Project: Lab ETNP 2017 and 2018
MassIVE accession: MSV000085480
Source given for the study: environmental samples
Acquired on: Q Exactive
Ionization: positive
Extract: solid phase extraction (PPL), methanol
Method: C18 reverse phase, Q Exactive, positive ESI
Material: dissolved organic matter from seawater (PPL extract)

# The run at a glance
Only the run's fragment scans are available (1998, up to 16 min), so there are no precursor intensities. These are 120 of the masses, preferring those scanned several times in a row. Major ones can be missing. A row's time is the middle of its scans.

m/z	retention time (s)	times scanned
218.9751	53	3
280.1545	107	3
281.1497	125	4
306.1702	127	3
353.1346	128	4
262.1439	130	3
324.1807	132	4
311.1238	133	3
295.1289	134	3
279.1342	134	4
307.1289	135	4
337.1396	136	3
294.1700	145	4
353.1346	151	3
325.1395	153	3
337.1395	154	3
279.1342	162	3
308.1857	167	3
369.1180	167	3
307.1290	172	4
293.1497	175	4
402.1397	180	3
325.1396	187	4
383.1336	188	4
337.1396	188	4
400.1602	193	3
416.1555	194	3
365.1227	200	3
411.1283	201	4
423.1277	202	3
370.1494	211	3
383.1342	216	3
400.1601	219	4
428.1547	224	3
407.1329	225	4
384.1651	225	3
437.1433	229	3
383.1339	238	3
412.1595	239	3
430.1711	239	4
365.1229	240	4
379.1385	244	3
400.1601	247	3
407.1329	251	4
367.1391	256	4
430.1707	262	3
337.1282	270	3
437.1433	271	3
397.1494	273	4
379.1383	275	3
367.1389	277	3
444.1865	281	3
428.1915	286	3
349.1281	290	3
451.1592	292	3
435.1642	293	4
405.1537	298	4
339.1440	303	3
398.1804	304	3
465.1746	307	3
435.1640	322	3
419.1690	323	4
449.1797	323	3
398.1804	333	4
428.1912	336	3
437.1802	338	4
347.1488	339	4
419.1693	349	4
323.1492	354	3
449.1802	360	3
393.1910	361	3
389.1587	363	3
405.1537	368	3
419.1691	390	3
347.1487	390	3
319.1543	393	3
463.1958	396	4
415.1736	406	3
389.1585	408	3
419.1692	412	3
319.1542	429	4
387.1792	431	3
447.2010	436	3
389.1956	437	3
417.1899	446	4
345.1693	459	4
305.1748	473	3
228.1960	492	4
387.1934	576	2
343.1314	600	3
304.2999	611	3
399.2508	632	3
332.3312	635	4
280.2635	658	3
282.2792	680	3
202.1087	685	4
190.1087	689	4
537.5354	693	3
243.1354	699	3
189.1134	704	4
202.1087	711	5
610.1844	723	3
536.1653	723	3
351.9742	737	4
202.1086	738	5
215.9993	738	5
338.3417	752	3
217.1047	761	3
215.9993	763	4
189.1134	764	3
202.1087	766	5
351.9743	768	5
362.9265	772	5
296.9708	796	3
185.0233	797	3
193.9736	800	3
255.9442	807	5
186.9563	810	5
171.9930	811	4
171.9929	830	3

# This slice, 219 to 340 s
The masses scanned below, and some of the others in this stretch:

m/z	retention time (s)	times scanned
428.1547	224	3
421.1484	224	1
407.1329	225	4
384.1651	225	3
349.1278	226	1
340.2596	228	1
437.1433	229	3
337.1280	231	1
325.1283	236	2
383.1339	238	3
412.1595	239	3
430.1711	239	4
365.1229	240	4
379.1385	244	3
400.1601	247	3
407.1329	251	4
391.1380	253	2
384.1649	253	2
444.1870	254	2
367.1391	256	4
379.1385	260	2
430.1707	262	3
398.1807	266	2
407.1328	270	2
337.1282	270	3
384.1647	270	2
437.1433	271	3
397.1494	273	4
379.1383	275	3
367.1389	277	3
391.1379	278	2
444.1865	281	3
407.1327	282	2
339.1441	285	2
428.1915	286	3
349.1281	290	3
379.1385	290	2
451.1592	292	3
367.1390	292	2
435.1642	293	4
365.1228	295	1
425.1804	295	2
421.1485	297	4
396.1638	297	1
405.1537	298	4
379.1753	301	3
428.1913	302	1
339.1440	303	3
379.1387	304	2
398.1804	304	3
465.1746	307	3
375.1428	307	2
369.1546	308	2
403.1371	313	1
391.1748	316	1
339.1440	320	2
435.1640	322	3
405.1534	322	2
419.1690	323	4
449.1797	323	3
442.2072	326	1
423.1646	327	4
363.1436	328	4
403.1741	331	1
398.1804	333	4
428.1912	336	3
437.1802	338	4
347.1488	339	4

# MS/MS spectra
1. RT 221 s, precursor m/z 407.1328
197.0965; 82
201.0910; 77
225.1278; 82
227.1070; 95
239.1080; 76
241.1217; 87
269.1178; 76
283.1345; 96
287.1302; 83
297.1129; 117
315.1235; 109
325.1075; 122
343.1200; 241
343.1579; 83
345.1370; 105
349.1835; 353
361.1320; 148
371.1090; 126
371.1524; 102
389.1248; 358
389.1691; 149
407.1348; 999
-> Unassigned.

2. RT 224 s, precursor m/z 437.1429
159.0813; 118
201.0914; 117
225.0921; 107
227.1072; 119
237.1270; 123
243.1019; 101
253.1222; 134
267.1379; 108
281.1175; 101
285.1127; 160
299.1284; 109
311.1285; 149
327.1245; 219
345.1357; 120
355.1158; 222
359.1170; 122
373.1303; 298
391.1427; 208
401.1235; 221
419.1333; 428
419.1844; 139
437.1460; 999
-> Best ion formula, uncertain: C21H25O10+. A better scan would help confirm this.
Fragment ions: 437.1460: C21H25O10+ (precursor); 419.1333: C21H23O9+ (H2O lost); 401.1235: C21H21O8+ (2 H2O lost); 311.1285: C19H19O4+ (C2H6O6 lost); 299.1284: C18H19O4+ (C3H6O6 lost); 285.1127: C17H17O4+ (C4H8O6 lost); 281.1175: C18H17O3+ (C3H8O7 lost); 267.1379: C18H19O2+ (C3H6O8 lost); 253.1222: C17H17O2+ (C4H8O8 lost); 243.1019: C15H15O3+ (C6H10O7 lost); 237.1270: C17H17O+; 227.1072: C15H15O2+; 225.0921: C15H13O2+; 201.0914: C13H13O2+; 159.0813: C11H11O+

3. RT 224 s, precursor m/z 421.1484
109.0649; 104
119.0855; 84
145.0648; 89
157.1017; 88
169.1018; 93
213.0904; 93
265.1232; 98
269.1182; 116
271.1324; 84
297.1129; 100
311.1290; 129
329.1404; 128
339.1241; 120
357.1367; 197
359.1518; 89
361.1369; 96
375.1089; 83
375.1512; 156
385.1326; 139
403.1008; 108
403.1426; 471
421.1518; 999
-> Best ion formula, uncertain: C21H25O9+.
Fragment ions: 421.1518: C21H25O9+ (precursor); 375.1089: C19H19O8+ (C2H6O lost); 311.1290: C19H19O4+ (C2H6O5 lost); 297.1129: C18H17O4+ (C3H8O5 lost); 271.1324: C17H19O3+ (C4H6O6 lost); 269.1182: C17H17O3+ (C4H8O6 lost); 265.1232: C18H17O2+ (C3H8O7 lost); 213.0904: C14H13O2+; 169.1018: C13H13+; 157.1017: C12H13+; 145.0648: C10H9O+; 119.0855: C9H11+; 109.0649: C7H9O+

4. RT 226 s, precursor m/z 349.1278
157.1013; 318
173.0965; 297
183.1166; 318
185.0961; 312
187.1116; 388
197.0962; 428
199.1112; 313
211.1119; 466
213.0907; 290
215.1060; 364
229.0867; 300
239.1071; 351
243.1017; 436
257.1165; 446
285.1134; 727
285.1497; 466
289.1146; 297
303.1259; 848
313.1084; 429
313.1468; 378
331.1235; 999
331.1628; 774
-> Neutral losses: C6H8O6 to 173.0965. Low-mass fragments fit 157.1013 C12H13+.

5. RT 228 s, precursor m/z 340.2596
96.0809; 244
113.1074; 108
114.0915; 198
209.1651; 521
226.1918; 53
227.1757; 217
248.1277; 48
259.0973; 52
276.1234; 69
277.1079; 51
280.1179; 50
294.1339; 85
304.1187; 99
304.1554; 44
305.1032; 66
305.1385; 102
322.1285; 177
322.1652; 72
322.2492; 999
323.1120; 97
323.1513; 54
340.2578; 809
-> Tentatively O=C1CCCCCNC(=O)CCCCCNC(=O)CCCCCN1 (C18H33N3O3, [M+H]+). Class: Lactams.
Chance of each structure: 67% O=C1CCCCCNC(=O)CCCCCNC(=O)CCCCCN1 as [M+H]+; 3% 6-[6-(6-aminohexanoylamino)hexanoylamino]hexanoic acid, NCCCCCC(=O)NCCCCCC(=O)NCCCCCC(=O)O as [M+H-H2O]+; 30% other
Fragment ions: 340.2578: C18H34N3O3+ (precursor); 322.2492: C18H32N3O2+ (H2O lost); 227.1757: C12H23N2O2+ (C6H11NO lost); 226.1918: C12H24N3O+ (C6H10O2 lost); 209.1651: C12H21N2O+ (C6H13NO2 lost); 114.0915: C6H12NO+; 113.1074: C6H13N2+; 96.0809: C6H10N+

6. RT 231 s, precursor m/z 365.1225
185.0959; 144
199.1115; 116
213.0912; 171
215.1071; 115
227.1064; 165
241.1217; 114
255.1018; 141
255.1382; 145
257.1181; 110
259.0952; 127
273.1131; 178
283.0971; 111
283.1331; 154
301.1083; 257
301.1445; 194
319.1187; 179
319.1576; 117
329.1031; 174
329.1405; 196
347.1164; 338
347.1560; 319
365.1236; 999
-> Best ion formula, uncertain: C18H21O8+.
Fragment ions: 365.1236: C18H21O8+ (precursor); 329.1031: C18H17O6+ (2 H2O lost); 319.1187: C17H19O6+ (CH2O2 lost); 283.0971: C17H15O4+; 273.1131: C16H17O4+ (C2H4O4 lost); 257.1181: C16H17O3+ (C2H4O5 lost); 255.1018: C16H15O3+ (C2H6O5 lost); 241.1217: C16H17O2+ (C2H4O6 lost); 227.1064: C15H15O2+ (C3H6O6 lost); 215.1071: C14H15O2+ (C4H6O6 lost); 213.0912: C14H13O2+ (C4H8O6 lost); 199.1115: C14H15O+ (C4H6O7 lost); 185.0959: C13H13O+ (C5H8O7 lost)

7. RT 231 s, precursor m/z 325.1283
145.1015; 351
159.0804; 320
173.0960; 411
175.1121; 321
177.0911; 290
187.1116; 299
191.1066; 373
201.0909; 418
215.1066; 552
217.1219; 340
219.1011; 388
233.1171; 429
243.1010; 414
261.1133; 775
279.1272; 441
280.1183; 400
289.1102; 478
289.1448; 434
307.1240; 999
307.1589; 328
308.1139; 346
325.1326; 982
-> Neutral losses: CH2O2 + H2O to 261.1133. Low-mass fragments fit 145.1015 C11H13+.

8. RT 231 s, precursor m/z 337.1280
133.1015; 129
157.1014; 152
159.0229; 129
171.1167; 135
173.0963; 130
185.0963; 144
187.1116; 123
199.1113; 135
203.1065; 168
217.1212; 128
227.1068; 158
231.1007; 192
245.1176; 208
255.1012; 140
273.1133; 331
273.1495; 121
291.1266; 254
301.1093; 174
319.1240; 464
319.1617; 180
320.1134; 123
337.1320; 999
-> Low-mass fragments fit 171.1167 C13H15+, 157.1014 C12H13+, 133.1015 C10H13+.

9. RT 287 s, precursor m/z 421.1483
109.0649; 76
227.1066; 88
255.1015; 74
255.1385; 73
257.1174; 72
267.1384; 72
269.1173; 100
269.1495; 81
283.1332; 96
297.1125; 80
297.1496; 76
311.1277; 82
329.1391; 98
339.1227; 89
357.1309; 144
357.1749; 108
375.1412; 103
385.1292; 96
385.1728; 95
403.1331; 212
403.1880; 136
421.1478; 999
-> Best ion formula, uncertain: C21H25O9+. A better scan would help confirm this.
Fragment ions: 421.1478: C21H25O9+ (precursor); 385.1292: C21H21O7+ (2 H2O lost); 339.1227: C20H19O5+; 329.1391: C19H21O5+ (C2H4O4 lost); 311.1277: C19H19O4+ (C2H6O5 lost); 297.1496: C19H21O3+ (C2H4O6 lost); 297.1125: C18H17O4+ (C3H8O5 lost); 283.1332: C18H19O3+ (C3H6O6 lost); 269.1173: C17H17O3+ (C4H8O6 lost); 267.1384: C18H19O2+ (C3H6O7 lost); 257.1174: C16H17O3+ (C5H8O6 lost); 255.1385: C17H19O2+ (C4H6O7 lost); 255.1015: C16H15O3+ (C5H10O6 lost); 227.1066: C15H15O2+ (C6H10O7 lost); 109.0649: C7H9O+

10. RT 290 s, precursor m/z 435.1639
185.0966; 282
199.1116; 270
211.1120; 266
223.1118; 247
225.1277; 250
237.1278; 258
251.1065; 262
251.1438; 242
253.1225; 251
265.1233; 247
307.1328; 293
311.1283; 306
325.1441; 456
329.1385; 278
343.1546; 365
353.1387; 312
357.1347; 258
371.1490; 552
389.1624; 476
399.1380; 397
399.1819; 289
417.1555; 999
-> Neutral losses: CH2O2 + H2O to 371.1490.

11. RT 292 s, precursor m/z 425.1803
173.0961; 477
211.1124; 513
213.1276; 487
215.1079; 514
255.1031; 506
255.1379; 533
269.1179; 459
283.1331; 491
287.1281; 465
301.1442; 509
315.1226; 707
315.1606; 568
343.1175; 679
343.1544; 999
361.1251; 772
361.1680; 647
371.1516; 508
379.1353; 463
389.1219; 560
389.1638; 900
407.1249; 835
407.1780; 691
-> Best ion formula, uncertain: C21H29O9+.
Fragment ions: 343.1544: C20H23O5+; 343.1175: C19H19O6+; 315.1226: C18H19O5+; 301.1442: C18H21O4+ (C3H8O5 lost); 287.1281: C17H19O4+ (C4H10O5 lost); 283.1331: C18H19O3+; 255.1379: C17H19O2+ (C4H10O7 lost); 213.1276: C15H17O+; 211.1124: C15H15O+; 173.0961: C12H13O+

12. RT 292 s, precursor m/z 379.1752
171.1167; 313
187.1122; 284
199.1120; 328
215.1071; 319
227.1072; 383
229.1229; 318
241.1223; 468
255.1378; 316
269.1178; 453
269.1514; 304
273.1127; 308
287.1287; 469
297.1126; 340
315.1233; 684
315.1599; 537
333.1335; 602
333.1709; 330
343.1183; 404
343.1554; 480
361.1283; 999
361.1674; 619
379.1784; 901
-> Likely formula C20H26O7 ([M+H]+, ion C20H27O7+).
Fragment ions: 379.1784: C20H27O7+ (precursor); 333.1709: C19H25O5+ (CH2O2 lost); 333.1335: C18H21O6+ (C2H6O lost); 315.1599: C19H23O4+ (CH2O2 + H2O lost); 315.1233: C18H19O5+; 297.1126: C18H17O4+; 287.1287: C17H19O4+ (C3H8O3 lost); 273.1127: C16H17O4+ (C4H10O3 lost); 269.1178: C17H17O3+; 255.1378: C17H19O2+ (C3H8O5 lost); 241.1223: C16H17O2+ (C4H10O5 lost); 229.1229: C15H17O2+ (C5H10O5 lost); 227.1072: C15H15O2+ (C5H12O5 lost); 215.1071: C14H15O2+ (C6H12O5 lost); 199.1120: C14H15O+ (C6H12O6 lost); 187.1122: C13H15O+ (C7H12O6 lost); 171.1167: C13H15+

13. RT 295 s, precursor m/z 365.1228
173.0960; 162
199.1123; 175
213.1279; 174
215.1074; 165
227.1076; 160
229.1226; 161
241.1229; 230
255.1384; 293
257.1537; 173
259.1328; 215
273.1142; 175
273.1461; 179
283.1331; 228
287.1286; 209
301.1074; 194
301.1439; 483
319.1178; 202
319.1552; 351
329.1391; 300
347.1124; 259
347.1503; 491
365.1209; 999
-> Neutral losses: H2O to 347.1124, CH2O2 to 319.1178, CH2O2 + H2O to 301.1074.

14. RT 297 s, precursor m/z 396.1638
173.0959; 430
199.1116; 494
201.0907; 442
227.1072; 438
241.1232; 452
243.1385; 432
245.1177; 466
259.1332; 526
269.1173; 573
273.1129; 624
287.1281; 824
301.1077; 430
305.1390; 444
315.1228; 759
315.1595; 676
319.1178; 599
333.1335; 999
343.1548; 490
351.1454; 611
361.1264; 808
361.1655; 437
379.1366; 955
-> Best ion formula, uncertain: C19H26NO8+. A better scan would help confirm this.
Fragment ions: 333.1335: C18H21O6+ (CH5NO2 lost); 319.1178: C17H19O6+ (C2H7NO2 lost); 315.1228: C18H19O5+; 305.1390: C17H21O5+ (C2H5NO3 lost); 301.1077: C17H17O5+; 287.1281: C17H19O4+ (C2H7NO4 lost); 273.1129: C16H17O4+ (C3H9NO4 lost); 269.1173: C17H17O3+; 259.1332: C16H19O3+ (C3H7NO5 lost); 245.1177: C15H17O3+ (C4H9NO5 lost); 243.1385: C16H19O2+ (C3H7NO6 lost); 241.1232: C16H17O2+ (C3H9NO6 lost); 227.1072: C15H15O2+ (C4H11NO6 lost); 201.0907: C13H13O2+ (C6H13NO6 lost); 199.1116: C14H15O+ (C5H11NO7 lost); 173.0959: C12H13O+

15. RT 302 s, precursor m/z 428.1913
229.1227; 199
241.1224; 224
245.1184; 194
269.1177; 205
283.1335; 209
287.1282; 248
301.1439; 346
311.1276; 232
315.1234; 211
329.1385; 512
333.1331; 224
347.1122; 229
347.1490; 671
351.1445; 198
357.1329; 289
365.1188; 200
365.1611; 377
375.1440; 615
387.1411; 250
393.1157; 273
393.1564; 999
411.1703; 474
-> Likely formula C20H26O9 ([M+NH4]+, ion C20H30NO9+).
Fragment ions: 375.1440: C20H23O7+ (2 H2O + NH3 lost); 357.1329: C20H21O6+; 351.1445: C18H23O7+ (C2H7NO2 lost); 347.1490: C19H23O6+; 347.1122: C18H19O7+; 333.1331: C18H21O6+; 329.1385: C19H21O5+; 315.1234: C18H19O5+; 311.1276: C19H19O4+; 301.1439: C18H21O4+; 287.1282: C17H19O4+; 283.1335: C18H19O3+; 269.1177: C17H17O3+; 245.1184: C15H17O3+ (C5H13NO6 lost); 229.1227: C15H17O2+ (C5H13NO7 lost)

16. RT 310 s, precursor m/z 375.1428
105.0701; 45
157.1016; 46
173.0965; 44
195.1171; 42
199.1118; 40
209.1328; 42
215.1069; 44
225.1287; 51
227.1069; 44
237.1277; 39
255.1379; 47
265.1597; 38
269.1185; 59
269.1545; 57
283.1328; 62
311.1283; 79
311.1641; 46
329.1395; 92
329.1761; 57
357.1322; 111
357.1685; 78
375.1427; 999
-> Likely formula C20H22O7 ([M+H]+, ion C20H23O7+). A better scan would help confirm this.
Fragment ions: 375.1427: C20H23O7+ (precursor); 329.1395: C19H21O5+ (CH2O2 lost); 311.1283: C19H19O4+ (CH2O2 + H2O lost); 283.1328: C18H19O3+ (C2H4O4 lost); 269.1545: C18H21O2+ (C2H2O5 lost); 255.1379: C17H19O2+ (C3H4O5 lost); 237.1277: C17H17O+ (C3H6O6 lost); 227.1069: C15H15O2+ (C5H8O5 lost); 215.1069: C14H15O2+ (C6H8O5 lost); 209.1328: C16H17+ (C4H6O7 lost); 199.1118: C14H15O+ (C6H8O6 lost); 195.1171: C15H15+ (C5H8O7 lost); 173.0965: C12H13O+; 157.1016: C12H13+; 105.0701: C8H9+

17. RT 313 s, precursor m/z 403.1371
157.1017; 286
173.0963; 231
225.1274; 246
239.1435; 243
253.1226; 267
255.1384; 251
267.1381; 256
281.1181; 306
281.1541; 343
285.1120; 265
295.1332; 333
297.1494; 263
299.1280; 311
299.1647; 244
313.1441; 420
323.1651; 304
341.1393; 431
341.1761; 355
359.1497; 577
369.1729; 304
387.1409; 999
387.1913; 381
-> Likely formula C19H24O8 ([M+Na]+, ion C19H24NaO8+). Another ion of the same compound would help confirm this.
Fragment ions: 299.1280: C18H19O4+; 285.1120: C17H17O4+; 281.1181: C18H17O3+; 267.1381: C18H19O2+; 255.1384: C17H19O2+ (C2H5NaO6 lost); 253.1226: C17H17O2+; 239.1435: C17H19O+ (C2H5NaO7 lost); 225.1274: C16H17O+ (C3H7NaO7 lost); 173.0963: C12H13O+; 157.1017: C12H13+

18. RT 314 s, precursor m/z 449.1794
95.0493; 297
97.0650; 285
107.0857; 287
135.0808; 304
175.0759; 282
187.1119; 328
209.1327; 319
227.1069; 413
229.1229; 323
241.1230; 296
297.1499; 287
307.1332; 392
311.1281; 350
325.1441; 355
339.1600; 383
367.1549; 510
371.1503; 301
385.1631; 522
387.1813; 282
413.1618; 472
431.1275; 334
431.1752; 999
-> Likely formula C23H28O9 ([M+H]+, ion C23H29O9+). A better scan would help confirm this.
Fragment ions: 387.1813: C22H27O6+ (CH2O3 lost); 371.1503: C21H23O6+ (C2H6O3 lost); 367.1549: C22H23O5+; 339.1600: C21H23O4+ (C2H6O5 lost); 325.1441: C20H21O4+ (C3H8O5 lost); 311.1281: C19H19O4+ (C4H10O5 lost); 307.1332: C20H19O3+; 241.1230: C16H17O2+; 229.1229: C15H17O2+; 227.1069: C15H15O2+; 209.1327: C16H17+; 187.1119: C13H15O+; 175.0759: C11H11O2+; 135.0808: C9H11O+; 107.0857: C8H11+; 97.0650: C6H9O+; 95.0493: C6H7O+

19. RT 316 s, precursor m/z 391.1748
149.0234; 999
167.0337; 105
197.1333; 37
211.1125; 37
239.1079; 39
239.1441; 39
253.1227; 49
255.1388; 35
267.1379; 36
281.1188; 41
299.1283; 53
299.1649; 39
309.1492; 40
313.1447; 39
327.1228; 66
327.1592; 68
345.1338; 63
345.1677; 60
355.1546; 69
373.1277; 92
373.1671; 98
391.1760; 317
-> Likely formula C21H26O7 ([M+H]+, ion C21H27O7+).
Chance of each structure for C21H26O7 [M+H]+: 24% Salvinorin B, COC(=O)C1CC(O)C(=O)C2C1(C)CCC1C(=O)OC(c3ccoc3)CC12C; 10% C=C1CC23CC1(O)CCC2C12C=COC(O1)C(C)(C(=O)OC)C2C3C(=O)OC; 6% CCOC(=O)C1CC(O)CC2C1C1CC3(OC(c4ccoc4)CC23C)C(=O)O1; 60% other
Fragment ions: 391.1760: C21H27O7+ (precursor); 355.1546: C21H23O5+ (2 H2O lost); 345.1338: C19H21O6+ (C2H6O lost); 327.1592: C20H23O4+ (CH2O2 + H2O lost); 327.1228: C19H19O5+; 299.1283: C18H19O4+ (C3H8O3 lost); 253.1227: C17H17O2+ (C4H10O5 lost); 167.0337: C8H7O4+; 149.0234: C8H5O3+

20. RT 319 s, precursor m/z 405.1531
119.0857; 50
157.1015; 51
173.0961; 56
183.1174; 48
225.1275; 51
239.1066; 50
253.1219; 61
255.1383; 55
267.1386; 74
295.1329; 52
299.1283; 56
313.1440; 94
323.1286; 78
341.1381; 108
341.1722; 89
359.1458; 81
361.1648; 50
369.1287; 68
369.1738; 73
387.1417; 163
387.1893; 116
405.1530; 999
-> Reads as calcium adduct ion (CaC15H29N2O8+).

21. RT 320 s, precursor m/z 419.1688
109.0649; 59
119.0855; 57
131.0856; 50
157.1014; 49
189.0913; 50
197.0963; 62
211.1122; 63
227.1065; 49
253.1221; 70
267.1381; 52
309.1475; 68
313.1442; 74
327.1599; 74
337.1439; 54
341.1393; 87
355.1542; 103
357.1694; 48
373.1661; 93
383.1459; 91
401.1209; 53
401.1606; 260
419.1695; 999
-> Best ion formula, uncertain: C22H27O8+. A better scan would help confirm this.
Fragment ions: 419.1695: C22H27O8+ (precursor); 401.1606: C22H25O7+ (H2O lost); 357.1694: C21H25O5+ (CH2O3 lost); 355.1542: C21H23O5+ (CH2O2 + H2O lost); 341.1393: C20H21O5+ (C2H6O3 lost); 337.1439: C21H21O4+; 327.1599: C20H23O4+ (C2H4O4 lost); 313.1442: C19H21O4+ (C3H6O4 lost); 267.1381: C18H19O2+ (C4H8O6 lost); 253.1221: C17H17O2+ (C5H10O6 lost); 227.1065: C15H15O2+ (C7H12O6 lost); 211.1122: C15H15O+; 197.0963: C14H13O+; 189.0913: C12H13O2+; 157.1014: C12H13+; 131.0856: C10H11+; 119.0855: C9H11+; 109.0649: C7H9O+

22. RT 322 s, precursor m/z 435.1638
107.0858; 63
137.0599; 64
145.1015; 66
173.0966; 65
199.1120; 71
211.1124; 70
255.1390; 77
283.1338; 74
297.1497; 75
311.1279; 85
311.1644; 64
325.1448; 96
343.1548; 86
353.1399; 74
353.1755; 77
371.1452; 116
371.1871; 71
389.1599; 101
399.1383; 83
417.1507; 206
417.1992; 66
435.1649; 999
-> Best ion formula, uncertain: C22H27O9+.
Fragment ions: 435.1649: C22H27O9+ (precursor); 389.1599: C21H25O7+ (CH2O2 lost); 343.1548: C20H23O5+ (C2H4O4 lost); 311.1644: C20H23O3+ (C2H4O6 lost); 311.1279: C19H19O4+ (C3H8O5 lost); 297.1497: C19H21O3+ (C3H6O6 lost); 283.1338: C18H19O3+ (C4H8O6 lost); 255.1390: C17H19O2+ (C5H8O7 lost); 211.1124: C15H15O+; 199.1120: C14H15O+; 173.0966: C12H13O+; 145.1015: C11H13+; 137.0599: C8H9O2+; 107.0858: C8H11+

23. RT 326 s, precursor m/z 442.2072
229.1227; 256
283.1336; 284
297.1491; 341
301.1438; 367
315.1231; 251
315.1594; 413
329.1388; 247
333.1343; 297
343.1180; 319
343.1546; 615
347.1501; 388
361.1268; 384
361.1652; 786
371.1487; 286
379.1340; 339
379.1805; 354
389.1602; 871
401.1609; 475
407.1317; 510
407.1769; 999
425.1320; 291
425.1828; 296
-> Likely formula C21H28O9 ([M+NH4]+, ion C21H32NO9+).
Fragment ions: 389.1602: C21H25O7+ (2 H2O + NH3 lost); 371.1487: C21H23O6+; 361.1652: C20H25O6+; 347.1501: C19H23O6+; 343.1546: C20H23O5+; 343.1180: C19H19O6+; 333.1343: C18H21O6+; 329.1388: C19H21O5+; 315.1594: C19H23O4+; 315.1231: C18H19O5+; 301.1438: C18H21O4+; 297.1491: C19H21O3+; 283.1336: C18H19O3+; 229.1227: C15H17O2+

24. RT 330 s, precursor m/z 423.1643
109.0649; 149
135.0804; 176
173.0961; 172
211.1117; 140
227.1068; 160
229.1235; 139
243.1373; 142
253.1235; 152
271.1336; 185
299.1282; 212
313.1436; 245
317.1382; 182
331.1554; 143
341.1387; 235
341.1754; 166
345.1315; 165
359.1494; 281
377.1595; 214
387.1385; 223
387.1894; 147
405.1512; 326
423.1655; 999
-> Likely formula C21H26O9 ([M+H]+, ion C21H27O9+). Class: Prenol lipids.
Fragment ions: 423.1655: C21H27O9+ (precursor); 377.1595: C20H25O7+ (CH2O2 lost); 359.1494: C20H23O6+ (CH2O2 + H2O lost); 341.1387: C20H21O5+; 317.1382: C18H21O5+ (C3H6O4 lost); 313.1436: C19H21O4+ (C2H6O5 lost); 299.1282: C18H19O4+ (C3H8O5 lost); 271.1336: C17H19O3+ (C4H8O6 lost); 243.1373: C16H19O2+ (C5H8O7 lost); 227.1068: C15H15O2+ (C6H12O7 lost); 211.1117: C15H15O+; 173.0961: C12H13O+; 135.0804: C9H11O+; 109.0649: C7H9O+

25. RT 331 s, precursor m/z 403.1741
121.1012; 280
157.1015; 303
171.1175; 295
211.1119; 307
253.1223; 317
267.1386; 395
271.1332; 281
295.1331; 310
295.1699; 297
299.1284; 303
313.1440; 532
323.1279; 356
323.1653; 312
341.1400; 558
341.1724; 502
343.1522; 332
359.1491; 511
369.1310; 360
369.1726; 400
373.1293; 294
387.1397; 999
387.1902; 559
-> Neutral losses: C2H4O2 to 343.1522. Low-mass fragments fit 157.1015 C12H13+, 121.1012 C9H13+.

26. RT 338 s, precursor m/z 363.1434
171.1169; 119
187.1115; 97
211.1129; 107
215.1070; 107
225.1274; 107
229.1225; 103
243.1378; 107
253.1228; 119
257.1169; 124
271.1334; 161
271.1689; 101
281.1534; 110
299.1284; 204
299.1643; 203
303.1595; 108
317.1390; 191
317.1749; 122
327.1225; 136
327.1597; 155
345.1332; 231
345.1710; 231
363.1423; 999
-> Likely formula C19H22O7 ([M+H]+, ion C19H23O7+).
Fragment ions: 363.1423: C19H23O7+ (precursor); 345.1332: C19H21O6+ (H2O lost); 327.1225: C19H19O5+ (2 H2O lost); 317.1390: C18H21O5+ (CH2O2 lost); 299.1284: C18H19O4+ (CH2O2 + H2O lost); 271.1334: C17H19O3+ (C2H4O4 lost); 257.1169: C16H17O3+ (C3H6O4 lost); 253.1228: C17H17O2+ (C2H6O5 lost); 243.1378: C16H19O2+ (C3H4O5 lost); 229.1225: C15H17O2+ (C4H6O5 lost); 225.1274: C16H17O+ (C3H6O6 lost); 215.1070: C14H15O2+ (C5H8O5 lost); 211.1129: C15H15O+ (C4H8O6 lost); 187.1115: C13H15O+ (C6H8O6 lost); 171.1169: C13H15+ (C6H8O7 lost)

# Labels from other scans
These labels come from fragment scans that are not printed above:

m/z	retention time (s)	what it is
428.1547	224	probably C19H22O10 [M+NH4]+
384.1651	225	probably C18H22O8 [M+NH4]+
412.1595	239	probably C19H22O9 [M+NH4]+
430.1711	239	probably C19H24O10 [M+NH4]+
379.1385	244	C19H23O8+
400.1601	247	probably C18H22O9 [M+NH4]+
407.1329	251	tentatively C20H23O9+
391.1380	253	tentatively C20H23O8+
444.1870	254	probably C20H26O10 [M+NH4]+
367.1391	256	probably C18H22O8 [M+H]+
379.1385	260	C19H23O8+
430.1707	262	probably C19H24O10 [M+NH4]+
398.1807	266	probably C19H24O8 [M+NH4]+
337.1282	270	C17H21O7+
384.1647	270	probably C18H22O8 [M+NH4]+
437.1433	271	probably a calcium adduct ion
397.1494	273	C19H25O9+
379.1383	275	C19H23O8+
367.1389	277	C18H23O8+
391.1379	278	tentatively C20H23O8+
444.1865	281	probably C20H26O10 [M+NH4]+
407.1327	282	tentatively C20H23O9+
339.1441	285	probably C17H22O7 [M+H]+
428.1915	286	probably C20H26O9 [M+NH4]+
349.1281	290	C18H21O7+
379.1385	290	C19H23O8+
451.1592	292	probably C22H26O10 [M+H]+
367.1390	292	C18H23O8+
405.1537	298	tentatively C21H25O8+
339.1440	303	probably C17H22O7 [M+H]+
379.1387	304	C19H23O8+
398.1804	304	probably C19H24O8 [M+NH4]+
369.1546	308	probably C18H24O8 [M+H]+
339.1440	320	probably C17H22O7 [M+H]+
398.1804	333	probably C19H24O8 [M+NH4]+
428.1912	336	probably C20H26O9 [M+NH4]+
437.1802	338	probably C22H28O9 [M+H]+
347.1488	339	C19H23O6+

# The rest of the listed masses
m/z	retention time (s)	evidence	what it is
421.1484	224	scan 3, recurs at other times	tentatively C21H25O9+ (perhaps background, or a peak's tail)
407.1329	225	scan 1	unlabelled
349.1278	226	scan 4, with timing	probably [M+H-H2O]+ of the molecule that gives 384.1651 (C18H22O8)
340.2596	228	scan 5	tentatively O=C1CCCCCNC(=O)CCCCCNC(=O)CCCCCN1, C18H33N3O3 [M+H]+, usually a lab contaminant
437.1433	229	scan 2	tentatively C21H25O10+
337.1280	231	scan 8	unlabelled
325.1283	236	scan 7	unlabelled
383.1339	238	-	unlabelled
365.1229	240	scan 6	tentatively C18H21O8+
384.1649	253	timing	probably [M+NH4]+ of the molecule that gives 367.1391 (C18H22O8)
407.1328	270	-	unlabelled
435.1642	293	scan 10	unlabelled
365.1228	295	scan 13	unlabelled
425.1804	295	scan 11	tentatively C21H29O9+
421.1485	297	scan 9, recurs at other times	tentatively C21H25O9+ (perhaps background, or a peak's tail)
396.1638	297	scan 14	tentatively C19H26NO8+
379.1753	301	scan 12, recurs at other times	probably C20H26O7 [M+H]+ (perhaps background, or a peak's tail)
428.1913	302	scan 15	probably C20H26O9 [M+NH4]+
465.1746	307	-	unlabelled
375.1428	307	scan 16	probably C20H22O7 [M+H]+
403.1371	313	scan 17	probably C19H24O8 [M+Na]+
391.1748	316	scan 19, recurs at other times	probably C21H26O7 [M+H]+ (perhaps background, or a peak's tail)
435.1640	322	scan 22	tentatively C22H27O9+
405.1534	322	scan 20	probably a calcium adduct ion
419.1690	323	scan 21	tentatively C22H27O8+
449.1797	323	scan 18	probably C23H28O9 [M+H]+
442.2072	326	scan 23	probably C21H28O9 [M+NH4]+
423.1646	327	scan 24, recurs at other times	probably C21H26O9 [M+H]+ (perhaps background, or a peak's tail)
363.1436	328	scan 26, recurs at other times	probably C19H22O7 [M+H]+ (perhaps background, or a peak's tail)
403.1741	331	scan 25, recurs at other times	unlabelled (perhaps background, or a peak's tail)

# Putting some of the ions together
- At 225 s, 2 masses probably come from one molecule, C18H22O8: 384.1651 [M+NH4]+ and 349.1278 [M+H-H2O]+.
- At 256 s, 2 masses probably come from one molecule, C18H22O8: 367.1391 [M+H]+ and 384.1649 [M+NH4]+.